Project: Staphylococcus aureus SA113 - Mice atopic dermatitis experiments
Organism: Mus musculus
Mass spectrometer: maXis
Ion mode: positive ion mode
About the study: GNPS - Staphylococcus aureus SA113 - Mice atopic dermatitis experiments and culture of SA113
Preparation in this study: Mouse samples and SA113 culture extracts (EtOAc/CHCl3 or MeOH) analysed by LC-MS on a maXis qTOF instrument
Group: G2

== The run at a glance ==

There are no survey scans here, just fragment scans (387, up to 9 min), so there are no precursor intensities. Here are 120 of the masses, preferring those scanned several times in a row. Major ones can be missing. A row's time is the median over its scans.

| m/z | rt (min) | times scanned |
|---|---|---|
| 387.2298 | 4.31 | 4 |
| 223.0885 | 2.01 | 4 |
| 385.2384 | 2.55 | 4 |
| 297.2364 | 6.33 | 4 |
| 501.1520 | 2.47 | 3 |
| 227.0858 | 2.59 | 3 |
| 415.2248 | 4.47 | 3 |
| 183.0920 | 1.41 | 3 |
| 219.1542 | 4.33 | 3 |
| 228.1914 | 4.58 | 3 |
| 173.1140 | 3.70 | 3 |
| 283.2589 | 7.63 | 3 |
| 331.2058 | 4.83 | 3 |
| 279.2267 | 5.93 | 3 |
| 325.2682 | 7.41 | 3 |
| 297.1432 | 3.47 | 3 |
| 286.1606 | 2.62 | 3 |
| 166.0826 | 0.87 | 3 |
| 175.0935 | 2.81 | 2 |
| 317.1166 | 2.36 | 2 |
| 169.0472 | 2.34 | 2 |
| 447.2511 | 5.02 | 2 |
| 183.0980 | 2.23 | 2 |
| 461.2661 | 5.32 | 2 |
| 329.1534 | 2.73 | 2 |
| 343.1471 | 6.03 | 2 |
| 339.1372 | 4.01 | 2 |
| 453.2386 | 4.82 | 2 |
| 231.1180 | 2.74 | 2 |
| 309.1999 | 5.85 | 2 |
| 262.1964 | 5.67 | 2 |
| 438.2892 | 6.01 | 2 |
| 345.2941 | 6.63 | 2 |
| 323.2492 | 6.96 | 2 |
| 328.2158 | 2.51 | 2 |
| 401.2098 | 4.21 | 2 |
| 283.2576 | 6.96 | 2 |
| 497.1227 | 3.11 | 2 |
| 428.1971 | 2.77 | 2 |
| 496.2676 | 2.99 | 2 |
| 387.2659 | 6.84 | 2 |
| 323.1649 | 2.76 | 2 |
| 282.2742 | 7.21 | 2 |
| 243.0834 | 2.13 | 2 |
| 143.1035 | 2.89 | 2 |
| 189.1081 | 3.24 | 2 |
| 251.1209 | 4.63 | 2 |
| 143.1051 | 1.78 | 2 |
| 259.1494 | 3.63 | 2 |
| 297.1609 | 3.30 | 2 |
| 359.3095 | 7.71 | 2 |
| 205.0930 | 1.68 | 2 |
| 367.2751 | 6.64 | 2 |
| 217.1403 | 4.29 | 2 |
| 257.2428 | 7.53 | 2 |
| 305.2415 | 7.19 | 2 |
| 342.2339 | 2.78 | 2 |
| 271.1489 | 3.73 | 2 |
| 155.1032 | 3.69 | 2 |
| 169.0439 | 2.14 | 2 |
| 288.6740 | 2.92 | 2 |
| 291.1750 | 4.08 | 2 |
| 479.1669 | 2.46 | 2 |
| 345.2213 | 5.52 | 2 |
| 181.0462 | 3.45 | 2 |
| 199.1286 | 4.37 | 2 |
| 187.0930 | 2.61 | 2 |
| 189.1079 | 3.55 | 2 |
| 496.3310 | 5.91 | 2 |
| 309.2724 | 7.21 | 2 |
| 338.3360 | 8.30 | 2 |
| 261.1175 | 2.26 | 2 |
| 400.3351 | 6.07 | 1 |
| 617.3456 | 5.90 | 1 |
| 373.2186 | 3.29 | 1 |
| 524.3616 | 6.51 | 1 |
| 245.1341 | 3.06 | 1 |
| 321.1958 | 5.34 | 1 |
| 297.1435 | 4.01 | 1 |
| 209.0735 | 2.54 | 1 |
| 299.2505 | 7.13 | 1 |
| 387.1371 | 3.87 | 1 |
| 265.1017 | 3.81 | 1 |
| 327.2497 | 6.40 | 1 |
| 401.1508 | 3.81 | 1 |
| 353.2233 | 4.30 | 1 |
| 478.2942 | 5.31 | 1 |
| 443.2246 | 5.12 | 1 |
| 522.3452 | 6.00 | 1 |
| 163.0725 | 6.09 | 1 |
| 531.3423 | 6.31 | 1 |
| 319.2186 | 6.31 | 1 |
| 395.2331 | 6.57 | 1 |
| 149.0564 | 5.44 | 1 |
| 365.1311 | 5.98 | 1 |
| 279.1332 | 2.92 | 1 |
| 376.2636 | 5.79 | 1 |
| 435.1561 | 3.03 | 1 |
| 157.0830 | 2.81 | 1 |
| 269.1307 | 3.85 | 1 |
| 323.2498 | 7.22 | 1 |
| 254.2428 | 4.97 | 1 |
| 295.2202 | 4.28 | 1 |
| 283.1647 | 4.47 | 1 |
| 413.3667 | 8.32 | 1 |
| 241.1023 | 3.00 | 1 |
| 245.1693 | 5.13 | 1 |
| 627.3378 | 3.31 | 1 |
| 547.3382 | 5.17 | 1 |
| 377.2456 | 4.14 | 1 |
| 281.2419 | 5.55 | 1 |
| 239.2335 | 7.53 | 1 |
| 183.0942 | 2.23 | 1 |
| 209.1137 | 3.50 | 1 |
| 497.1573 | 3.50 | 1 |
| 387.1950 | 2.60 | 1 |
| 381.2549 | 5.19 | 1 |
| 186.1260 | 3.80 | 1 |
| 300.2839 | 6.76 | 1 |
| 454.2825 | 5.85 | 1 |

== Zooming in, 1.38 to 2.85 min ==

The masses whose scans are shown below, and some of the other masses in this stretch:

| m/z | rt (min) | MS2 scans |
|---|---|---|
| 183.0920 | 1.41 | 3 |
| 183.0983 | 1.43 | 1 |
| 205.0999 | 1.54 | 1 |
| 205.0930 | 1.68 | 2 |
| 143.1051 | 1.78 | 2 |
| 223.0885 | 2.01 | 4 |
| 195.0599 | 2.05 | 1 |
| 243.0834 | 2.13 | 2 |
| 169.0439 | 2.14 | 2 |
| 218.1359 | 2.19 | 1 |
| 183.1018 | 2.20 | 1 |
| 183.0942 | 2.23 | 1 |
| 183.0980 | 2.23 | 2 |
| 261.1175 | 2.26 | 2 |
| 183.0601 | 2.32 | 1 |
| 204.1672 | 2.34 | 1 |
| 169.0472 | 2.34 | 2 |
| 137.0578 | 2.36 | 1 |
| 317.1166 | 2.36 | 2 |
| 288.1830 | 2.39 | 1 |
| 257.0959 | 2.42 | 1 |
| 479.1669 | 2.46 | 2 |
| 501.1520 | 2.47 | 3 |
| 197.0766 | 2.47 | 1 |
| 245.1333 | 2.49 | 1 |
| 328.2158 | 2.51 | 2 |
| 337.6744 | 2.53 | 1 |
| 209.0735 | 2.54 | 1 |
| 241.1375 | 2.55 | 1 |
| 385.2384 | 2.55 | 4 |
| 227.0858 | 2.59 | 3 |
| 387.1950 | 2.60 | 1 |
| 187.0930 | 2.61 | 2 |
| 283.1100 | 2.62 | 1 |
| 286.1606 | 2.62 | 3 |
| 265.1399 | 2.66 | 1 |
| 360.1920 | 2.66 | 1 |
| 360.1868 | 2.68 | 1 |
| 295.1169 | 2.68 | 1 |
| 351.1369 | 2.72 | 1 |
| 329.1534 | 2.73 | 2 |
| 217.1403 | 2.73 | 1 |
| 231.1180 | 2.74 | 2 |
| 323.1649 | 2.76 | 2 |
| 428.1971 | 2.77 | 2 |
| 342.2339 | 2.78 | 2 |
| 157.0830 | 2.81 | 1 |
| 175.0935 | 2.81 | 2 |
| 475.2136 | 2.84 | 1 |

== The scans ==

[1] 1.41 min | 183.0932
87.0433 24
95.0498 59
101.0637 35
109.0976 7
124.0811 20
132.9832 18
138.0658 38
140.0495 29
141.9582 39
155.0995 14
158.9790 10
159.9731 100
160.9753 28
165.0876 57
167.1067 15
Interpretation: Mass differences fit CO to 155.0995.

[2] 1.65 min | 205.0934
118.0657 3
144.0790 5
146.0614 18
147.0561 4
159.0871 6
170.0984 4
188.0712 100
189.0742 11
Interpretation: [M+H]+ of C11H12N2O2, probably Tryptophan, NC(Cc1c[nH]c2ccccc12)C(=O)O.
Assigned peaks: 188.0712: C11H10NO2+ | 146.0614: C9H8NO+
Structure candidates for C11H12N2O2 [M+H]+, most likely first: 0.82 Tryptophan, NC(Cc1c[nH]c2ccccc12)C(=O)O | 0.18 not listed

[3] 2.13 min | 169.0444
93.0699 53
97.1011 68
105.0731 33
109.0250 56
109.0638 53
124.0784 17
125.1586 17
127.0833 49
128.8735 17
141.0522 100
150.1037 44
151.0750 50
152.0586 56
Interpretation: Mass differences fit CO to 141.0522, C2H4O2 to 109.0250.

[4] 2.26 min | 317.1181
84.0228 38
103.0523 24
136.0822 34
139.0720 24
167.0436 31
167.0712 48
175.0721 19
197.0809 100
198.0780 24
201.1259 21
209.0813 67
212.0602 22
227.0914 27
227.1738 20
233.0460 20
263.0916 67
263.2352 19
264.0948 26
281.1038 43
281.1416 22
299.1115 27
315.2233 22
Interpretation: Mass differences fit H2O to 299.1115, 3 H2O to 263.0916.

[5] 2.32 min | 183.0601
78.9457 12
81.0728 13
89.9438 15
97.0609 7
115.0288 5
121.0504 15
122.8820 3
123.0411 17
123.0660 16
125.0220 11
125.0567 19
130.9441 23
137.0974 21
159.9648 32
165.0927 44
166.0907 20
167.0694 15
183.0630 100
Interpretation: Mass differences fit C2H4O2 to 123.0411, C3H2O3 to 97.0609.

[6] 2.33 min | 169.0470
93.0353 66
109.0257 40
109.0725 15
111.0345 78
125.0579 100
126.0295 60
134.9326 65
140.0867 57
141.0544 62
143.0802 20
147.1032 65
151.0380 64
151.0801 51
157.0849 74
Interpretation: Mass differences fit H2O to 151.0380, CO to 141.0544, CO2 to 125.0579.

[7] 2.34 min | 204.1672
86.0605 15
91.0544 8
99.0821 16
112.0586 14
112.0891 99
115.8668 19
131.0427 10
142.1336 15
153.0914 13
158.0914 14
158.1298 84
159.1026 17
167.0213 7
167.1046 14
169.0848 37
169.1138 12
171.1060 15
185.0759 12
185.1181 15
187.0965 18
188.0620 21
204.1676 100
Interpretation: Not annotated.

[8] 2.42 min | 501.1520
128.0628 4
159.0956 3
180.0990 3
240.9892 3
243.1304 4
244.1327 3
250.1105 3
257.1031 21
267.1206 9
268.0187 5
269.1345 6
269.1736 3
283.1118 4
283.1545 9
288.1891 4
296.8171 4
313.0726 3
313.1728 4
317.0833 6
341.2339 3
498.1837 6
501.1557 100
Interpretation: [M+Na]+ of C20H30O13; probably Kelampayoside A, COc1cc(OC2OC(COC3OCC(O)(CO)C3O)C(O)C(O)C2O)cc(OC)c1OC or a near isomer. This ion alone may not settle the call.
Assigned peaks: 501.1557: precursor | 317.0833: C11H18NaO9+ | 269.1345: C12H22NaO5+ | 257.1031: C12H17O6+

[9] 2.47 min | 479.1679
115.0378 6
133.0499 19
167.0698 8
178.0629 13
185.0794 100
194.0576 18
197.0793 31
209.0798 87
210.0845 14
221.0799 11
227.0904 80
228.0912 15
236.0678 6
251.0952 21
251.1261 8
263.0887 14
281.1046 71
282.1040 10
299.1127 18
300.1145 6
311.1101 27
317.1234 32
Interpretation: Comes out with scan 8, and the two masses fit one molecule, C20H30O13, as [M+Na]+ there and [M+H]+ here. [M+H]+ of C20H30O13; probably Kelampayoside A, COc1cc(OC2OC(COC3OCC(O)(CO)C3O)C(O)C(O)C2O)cc(OC)c1OC or a near isomer. Likely class: Organooxygen compounds.
Assigned peaks: 317.1234: C14H21O8+ | 311.1101: C15H19O7+ | 299.1127: C14H19O7+ | 281.1046: C14H17O6+ | 251.1261: C14H19O4+ | 227.0904: C11H15O5+ | 221.0799: C12H13O4+ | 209.0798: C11H13O4+ | 197.0793: C10H13O4+ | 185.0794: C9H13O4+ | 167.0698: C9H11O3+ | 133.0499: C5H9O4+ | 115.0378: C5H7O3+
Structure candidates for C20H30O13 [M+H]+, most likely first: 0.24 Kelampayoside A, COc1cc(OC2OC(COC3OCC(O)(CO)C3O)C(O)C(O)C2O)cc(OC)c1OC | 0.03 COc1cc(OC2OC(COC3OCC(O)C(O)C3O)C(O)C(O)C2O)cc(OC)c1OC | 0.73 not listed

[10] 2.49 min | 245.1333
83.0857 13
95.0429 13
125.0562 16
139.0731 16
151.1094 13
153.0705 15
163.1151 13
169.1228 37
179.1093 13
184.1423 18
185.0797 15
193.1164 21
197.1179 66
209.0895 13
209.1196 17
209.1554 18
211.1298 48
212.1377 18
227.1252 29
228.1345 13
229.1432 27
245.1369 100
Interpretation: Mass differences fit H2O to 227.1252. Small ions: 83.0857 C6H11+.

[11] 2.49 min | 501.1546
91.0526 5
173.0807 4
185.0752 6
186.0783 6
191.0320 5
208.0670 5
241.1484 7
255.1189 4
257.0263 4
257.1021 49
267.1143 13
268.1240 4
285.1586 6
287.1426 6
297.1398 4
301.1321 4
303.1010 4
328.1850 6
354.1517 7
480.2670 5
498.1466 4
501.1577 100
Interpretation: [M+Na]+ of C20H30O13; probably Kelampayoside A, COc1cc(OC2OC(COC3OCC(O)(CO)C3O)C(O)C(O)C2O)cc(OC)c1OC or a near isomer. This ion alone may not settle the call.
Assigned peaks: 501.1577: precursor | 191.0320: C8H8NaO4+ | 173.0807: C8H13O4+

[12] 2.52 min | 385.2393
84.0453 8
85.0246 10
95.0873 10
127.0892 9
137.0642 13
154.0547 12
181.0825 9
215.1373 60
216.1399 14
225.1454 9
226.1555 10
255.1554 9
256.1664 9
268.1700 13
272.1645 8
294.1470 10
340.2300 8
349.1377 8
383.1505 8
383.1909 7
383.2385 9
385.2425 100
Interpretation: Ion C18H33N4O5+, likely [M+H]+ of C18H32N4O5; structure open. A better scan would help confirm this.
Assigned peaks: 385.2425: precursor | 272.1645: C17H22NO2+ | 256.1664: C12H22N3O3+ | 226.1555: C11H20N3O2+ | 225.1454: C8H21N2O5+ | 215.1373: C10H19N2O3+ | 181.0825: C5H13N2O5+ | 95.0873: C7H11+ | 84.0453: C4H6NO+
Structure candidates for C18H32N4O5 [M+H]+, most likely first: 0.06 CCC(C)C(N)C(=O)NCC(=O)N1CCCC1C(=O)NC(C(=O)O)C(C)C (in silico) | 0.05 CC(C)CC(N)C(=O)NCC(=O)N1CCCC1C(=O)NC(C(=O)O)C(C)C (in silico) | 0.89 not listed

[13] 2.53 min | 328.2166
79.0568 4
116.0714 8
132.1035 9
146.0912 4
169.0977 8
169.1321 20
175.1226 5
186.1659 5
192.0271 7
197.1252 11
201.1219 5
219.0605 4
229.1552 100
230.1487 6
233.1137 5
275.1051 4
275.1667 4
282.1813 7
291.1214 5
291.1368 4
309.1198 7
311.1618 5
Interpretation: Small ions: 132.1035 C6H14NO2+, 116.0714 C5H10NO2+.

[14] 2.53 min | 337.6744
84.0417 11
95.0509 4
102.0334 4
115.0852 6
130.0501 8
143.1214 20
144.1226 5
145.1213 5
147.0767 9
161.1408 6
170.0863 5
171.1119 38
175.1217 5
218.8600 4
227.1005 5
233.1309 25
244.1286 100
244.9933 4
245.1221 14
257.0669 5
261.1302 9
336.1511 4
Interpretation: Small ions: 115.0852 C5H11N2O+.

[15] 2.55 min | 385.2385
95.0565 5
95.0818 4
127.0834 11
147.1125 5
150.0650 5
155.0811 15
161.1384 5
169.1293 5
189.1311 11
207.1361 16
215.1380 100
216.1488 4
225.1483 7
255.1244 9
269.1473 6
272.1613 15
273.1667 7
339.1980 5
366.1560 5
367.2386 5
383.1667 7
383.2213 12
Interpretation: Ion C18H33N4O5+, likely [M+H]+ of C18H32N4O5; structure open. A better scan would help confirm this.
Assigned peaks: 367.2386: C18H31N4O4+ | 272.1613: C12H22N3O4+ | 255.1244: C13H19O5+ | 225.1483: C13H21O3+ | 215.1380: C10H19N2O3+ | 207.1361: C8H19N2O4+ | 155.0811: C7H11N2O2+ | 150.0650: C7H8N3O+ | 147.1125: C6H15N2O2+

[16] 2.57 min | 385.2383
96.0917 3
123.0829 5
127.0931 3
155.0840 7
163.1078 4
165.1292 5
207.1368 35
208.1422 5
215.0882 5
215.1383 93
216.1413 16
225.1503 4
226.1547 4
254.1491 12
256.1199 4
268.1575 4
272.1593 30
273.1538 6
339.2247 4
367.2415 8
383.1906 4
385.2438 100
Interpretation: Tentative composition C18H33N4O5+.
Assigned peaks: 385.2438: precursor | 273.1538: C11H21N4O4+ | 272.1593: C12H22N3O4+ | 254.1491: C12H20N3O3+ | 215.1383: C10H19N2O3+ | 165.1292: C11H17O+ | 163.1078: C6H15N2O3+

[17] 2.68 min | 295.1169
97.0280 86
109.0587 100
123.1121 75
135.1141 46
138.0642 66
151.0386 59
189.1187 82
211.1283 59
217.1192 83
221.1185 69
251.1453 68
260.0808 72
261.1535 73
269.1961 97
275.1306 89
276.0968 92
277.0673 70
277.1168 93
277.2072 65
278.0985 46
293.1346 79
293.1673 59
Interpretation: Mass differences fit H2O + NH3 to 260.0808, C2H2O3 to 221.1185.

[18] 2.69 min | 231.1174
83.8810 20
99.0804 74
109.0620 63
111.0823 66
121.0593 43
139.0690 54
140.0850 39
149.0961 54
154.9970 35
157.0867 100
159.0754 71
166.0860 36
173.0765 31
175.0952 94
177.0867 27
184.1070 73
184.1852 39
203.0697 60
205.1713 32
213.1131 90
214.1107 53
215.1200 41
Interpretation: Mass differences fit 3 H2O to 177.0867. Small ions: 111.0823 C7H11O+.

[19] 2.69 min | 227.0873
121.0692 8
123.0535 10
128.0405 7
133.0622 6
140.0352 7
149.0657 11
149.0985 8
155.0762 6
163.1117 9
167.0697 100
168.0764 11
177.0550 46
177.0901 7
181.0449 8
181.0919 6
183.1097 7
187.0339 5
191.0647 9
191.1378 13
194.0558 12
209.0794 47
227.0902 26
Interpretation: Mass differences fit H2O to 209.0794, C2H4O2 to 167.0697.

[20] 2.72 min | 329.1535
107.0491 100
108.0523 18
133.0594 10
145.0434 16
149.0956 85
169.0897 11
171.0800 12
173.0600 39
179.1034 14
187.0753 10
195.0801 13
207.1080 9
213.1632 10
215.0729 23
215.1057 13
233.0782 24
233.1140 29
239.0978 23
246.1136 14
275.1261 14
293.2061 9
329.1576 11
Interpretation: Mass differences fit 3 H2O to 275.1261.

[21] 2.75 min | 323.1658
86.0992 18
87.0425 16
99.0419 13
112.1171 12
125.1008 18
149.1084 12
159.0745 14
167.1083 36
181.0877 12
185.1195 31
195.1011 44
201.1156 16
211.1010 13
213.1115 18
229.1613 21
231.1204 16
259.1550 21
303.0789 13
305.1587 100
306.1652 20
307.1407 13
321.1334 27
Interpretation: Mass differences fit H2O to 305.1587, CH2O2 + H2O to 259.1550.

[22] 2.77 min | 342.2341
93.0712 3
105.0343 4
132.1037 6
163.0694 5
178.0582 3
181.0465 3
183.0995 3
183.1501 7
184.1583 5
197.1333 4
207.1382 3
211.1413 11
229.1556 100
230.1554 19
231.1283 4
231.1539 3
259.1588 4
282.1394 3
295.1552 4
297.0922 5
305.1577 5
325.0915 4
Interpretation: Tentatively diprotin A, CCC(C)C(N)C(=O)N1CCCC1C(=O)NC(C(=O)O)C(C)CC or a related isomer (C17H31N3O4, [M+H]+).
Assigned peaks: 230.1554: C15H20NO+ | 229.1556: C11H21N2O3+ | 183.1501: C10H19N2O+ | 132.1037: C6H14NO2+
Structure candidates for C17H31N3O4 [M+H]+, most likely first: 0.37 diprotin A, CCC(C)C(N)C(=O)N1CCCC1C(=O)NC(C(=O)O)C(C)CC | 0.63 not listed

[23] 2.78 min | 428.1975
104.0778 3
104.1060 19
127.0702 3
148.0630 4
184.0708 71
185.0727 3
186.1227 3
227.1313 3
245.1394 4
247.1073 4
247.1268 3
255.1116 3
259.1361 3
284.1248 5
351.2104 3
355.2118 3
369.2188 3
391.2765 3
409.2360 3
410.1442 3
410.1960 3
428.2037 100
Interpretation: Small ions: 104.1060 C5H14NO+. Possible markers: 104.1060 (choline). Ranked ion formulas (unconfirmed): C23H30N3O3S+ 0.22.

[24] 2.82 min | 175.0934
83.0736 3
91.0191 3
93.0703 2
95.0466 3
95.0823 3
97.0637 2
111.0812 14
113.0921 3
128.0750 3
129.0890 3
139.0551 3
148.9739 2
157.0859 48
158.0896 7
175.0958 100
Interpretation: Tentative composition C8H15O4+. This ion alone may not settle the call.
Assigned peaks: 175.0958: precursor | 157.0859: C8H13O3+ | 111.0812: C7H11O+ | 97.0637: C6H9O+ | 93.0703: C7H9+

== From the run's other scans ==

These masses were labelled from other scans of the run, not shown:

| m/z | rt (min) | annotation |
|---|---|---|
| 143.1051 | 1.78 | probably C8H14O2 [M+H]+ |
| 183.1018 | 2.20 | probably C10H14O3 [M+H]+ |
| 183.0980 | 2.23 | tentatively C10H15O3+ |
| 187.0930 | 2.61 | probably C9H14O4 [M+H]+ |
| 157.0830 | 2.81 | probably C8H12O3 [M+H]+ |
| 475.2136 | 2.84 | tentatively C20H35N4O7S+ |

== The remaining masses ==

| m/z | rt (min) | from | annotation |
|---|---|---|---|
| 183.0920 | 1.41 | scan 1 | not assigned |
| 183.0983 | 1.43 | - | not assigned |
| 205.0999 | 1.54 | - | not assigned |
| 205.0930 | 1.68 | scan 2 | likely Tryptophan, C11H12N2O2 [M+H]+ |
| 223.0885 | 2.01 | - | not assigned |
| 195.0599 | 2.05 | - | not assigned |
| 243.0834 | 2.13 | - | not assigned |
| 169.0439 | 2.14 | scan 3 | not assigned |
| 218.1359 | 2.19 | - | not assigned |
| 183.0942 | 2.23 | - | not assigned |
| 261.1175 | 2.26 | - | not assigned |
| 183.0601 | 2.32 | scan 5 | not assigned |
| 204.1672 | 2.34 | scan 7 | not assigned |
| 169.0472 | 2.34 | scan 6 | not assigned |
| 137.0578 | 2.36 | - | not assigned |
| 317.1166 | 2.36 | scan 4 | not assigned |
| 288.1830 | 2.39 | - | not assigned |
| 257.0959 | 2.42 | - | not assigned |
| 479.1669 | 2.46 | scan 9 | likely Kelampayoside A or an isomer, C20H30O13 [M+H]+ |
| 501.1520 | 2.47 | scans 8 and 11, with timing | probably [M+Na]+ of the molecule that gives 479.1669 (likely Kelampayoside A or an isomer) |
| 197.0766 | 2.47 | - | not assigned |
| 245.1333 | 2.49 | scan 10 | not assigned |
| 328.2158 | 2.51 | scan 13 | not assigned |
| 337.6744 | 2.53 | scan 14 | not assigned |
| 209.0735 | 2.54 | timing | probably [M+Na]+ of the molecule that gives 187.0930 (C9H14O4) |
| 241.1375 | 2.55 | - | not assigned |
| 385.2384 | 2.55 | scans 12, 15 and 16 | probably C18H32N4O5 [M+H]+ |
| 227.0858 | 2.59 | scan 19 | not assigned |
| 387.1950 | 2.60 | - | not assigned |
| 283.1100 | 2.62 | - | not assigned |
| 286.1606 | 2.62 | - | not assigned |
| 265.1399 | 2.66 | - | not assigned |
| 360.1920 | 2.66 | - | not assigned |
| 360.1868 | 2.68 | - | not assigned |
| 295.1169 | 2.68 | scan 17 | not assigned |
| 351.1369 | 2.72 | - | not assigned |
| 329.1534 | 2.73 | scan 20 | not assigned |
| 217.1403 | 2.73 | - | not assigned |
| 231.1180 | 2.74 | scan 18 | not assigned |
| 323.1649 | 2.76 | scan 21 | not assigned |
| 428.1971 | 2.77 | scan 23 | not assigned |
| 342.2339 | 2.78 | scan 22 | tentatively diprotin A or an isomer, C17H31N3O4 [M+H]+ |
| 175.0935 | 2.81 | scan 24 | tentatively C8H15O4+ |

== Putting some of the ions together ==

- At 2.46 min, 2 masses probably come from one molecule, likely Kelampayoside A or an isomer (C20H30O13): 479.1669 [M+H]+ and 501.1520 [M+Na]+.
- At 2.61 min, 2 masses probably come from one molecule, C9H14O4: 187.0930 [M+H]+ and 209.0735 [M+Na]+.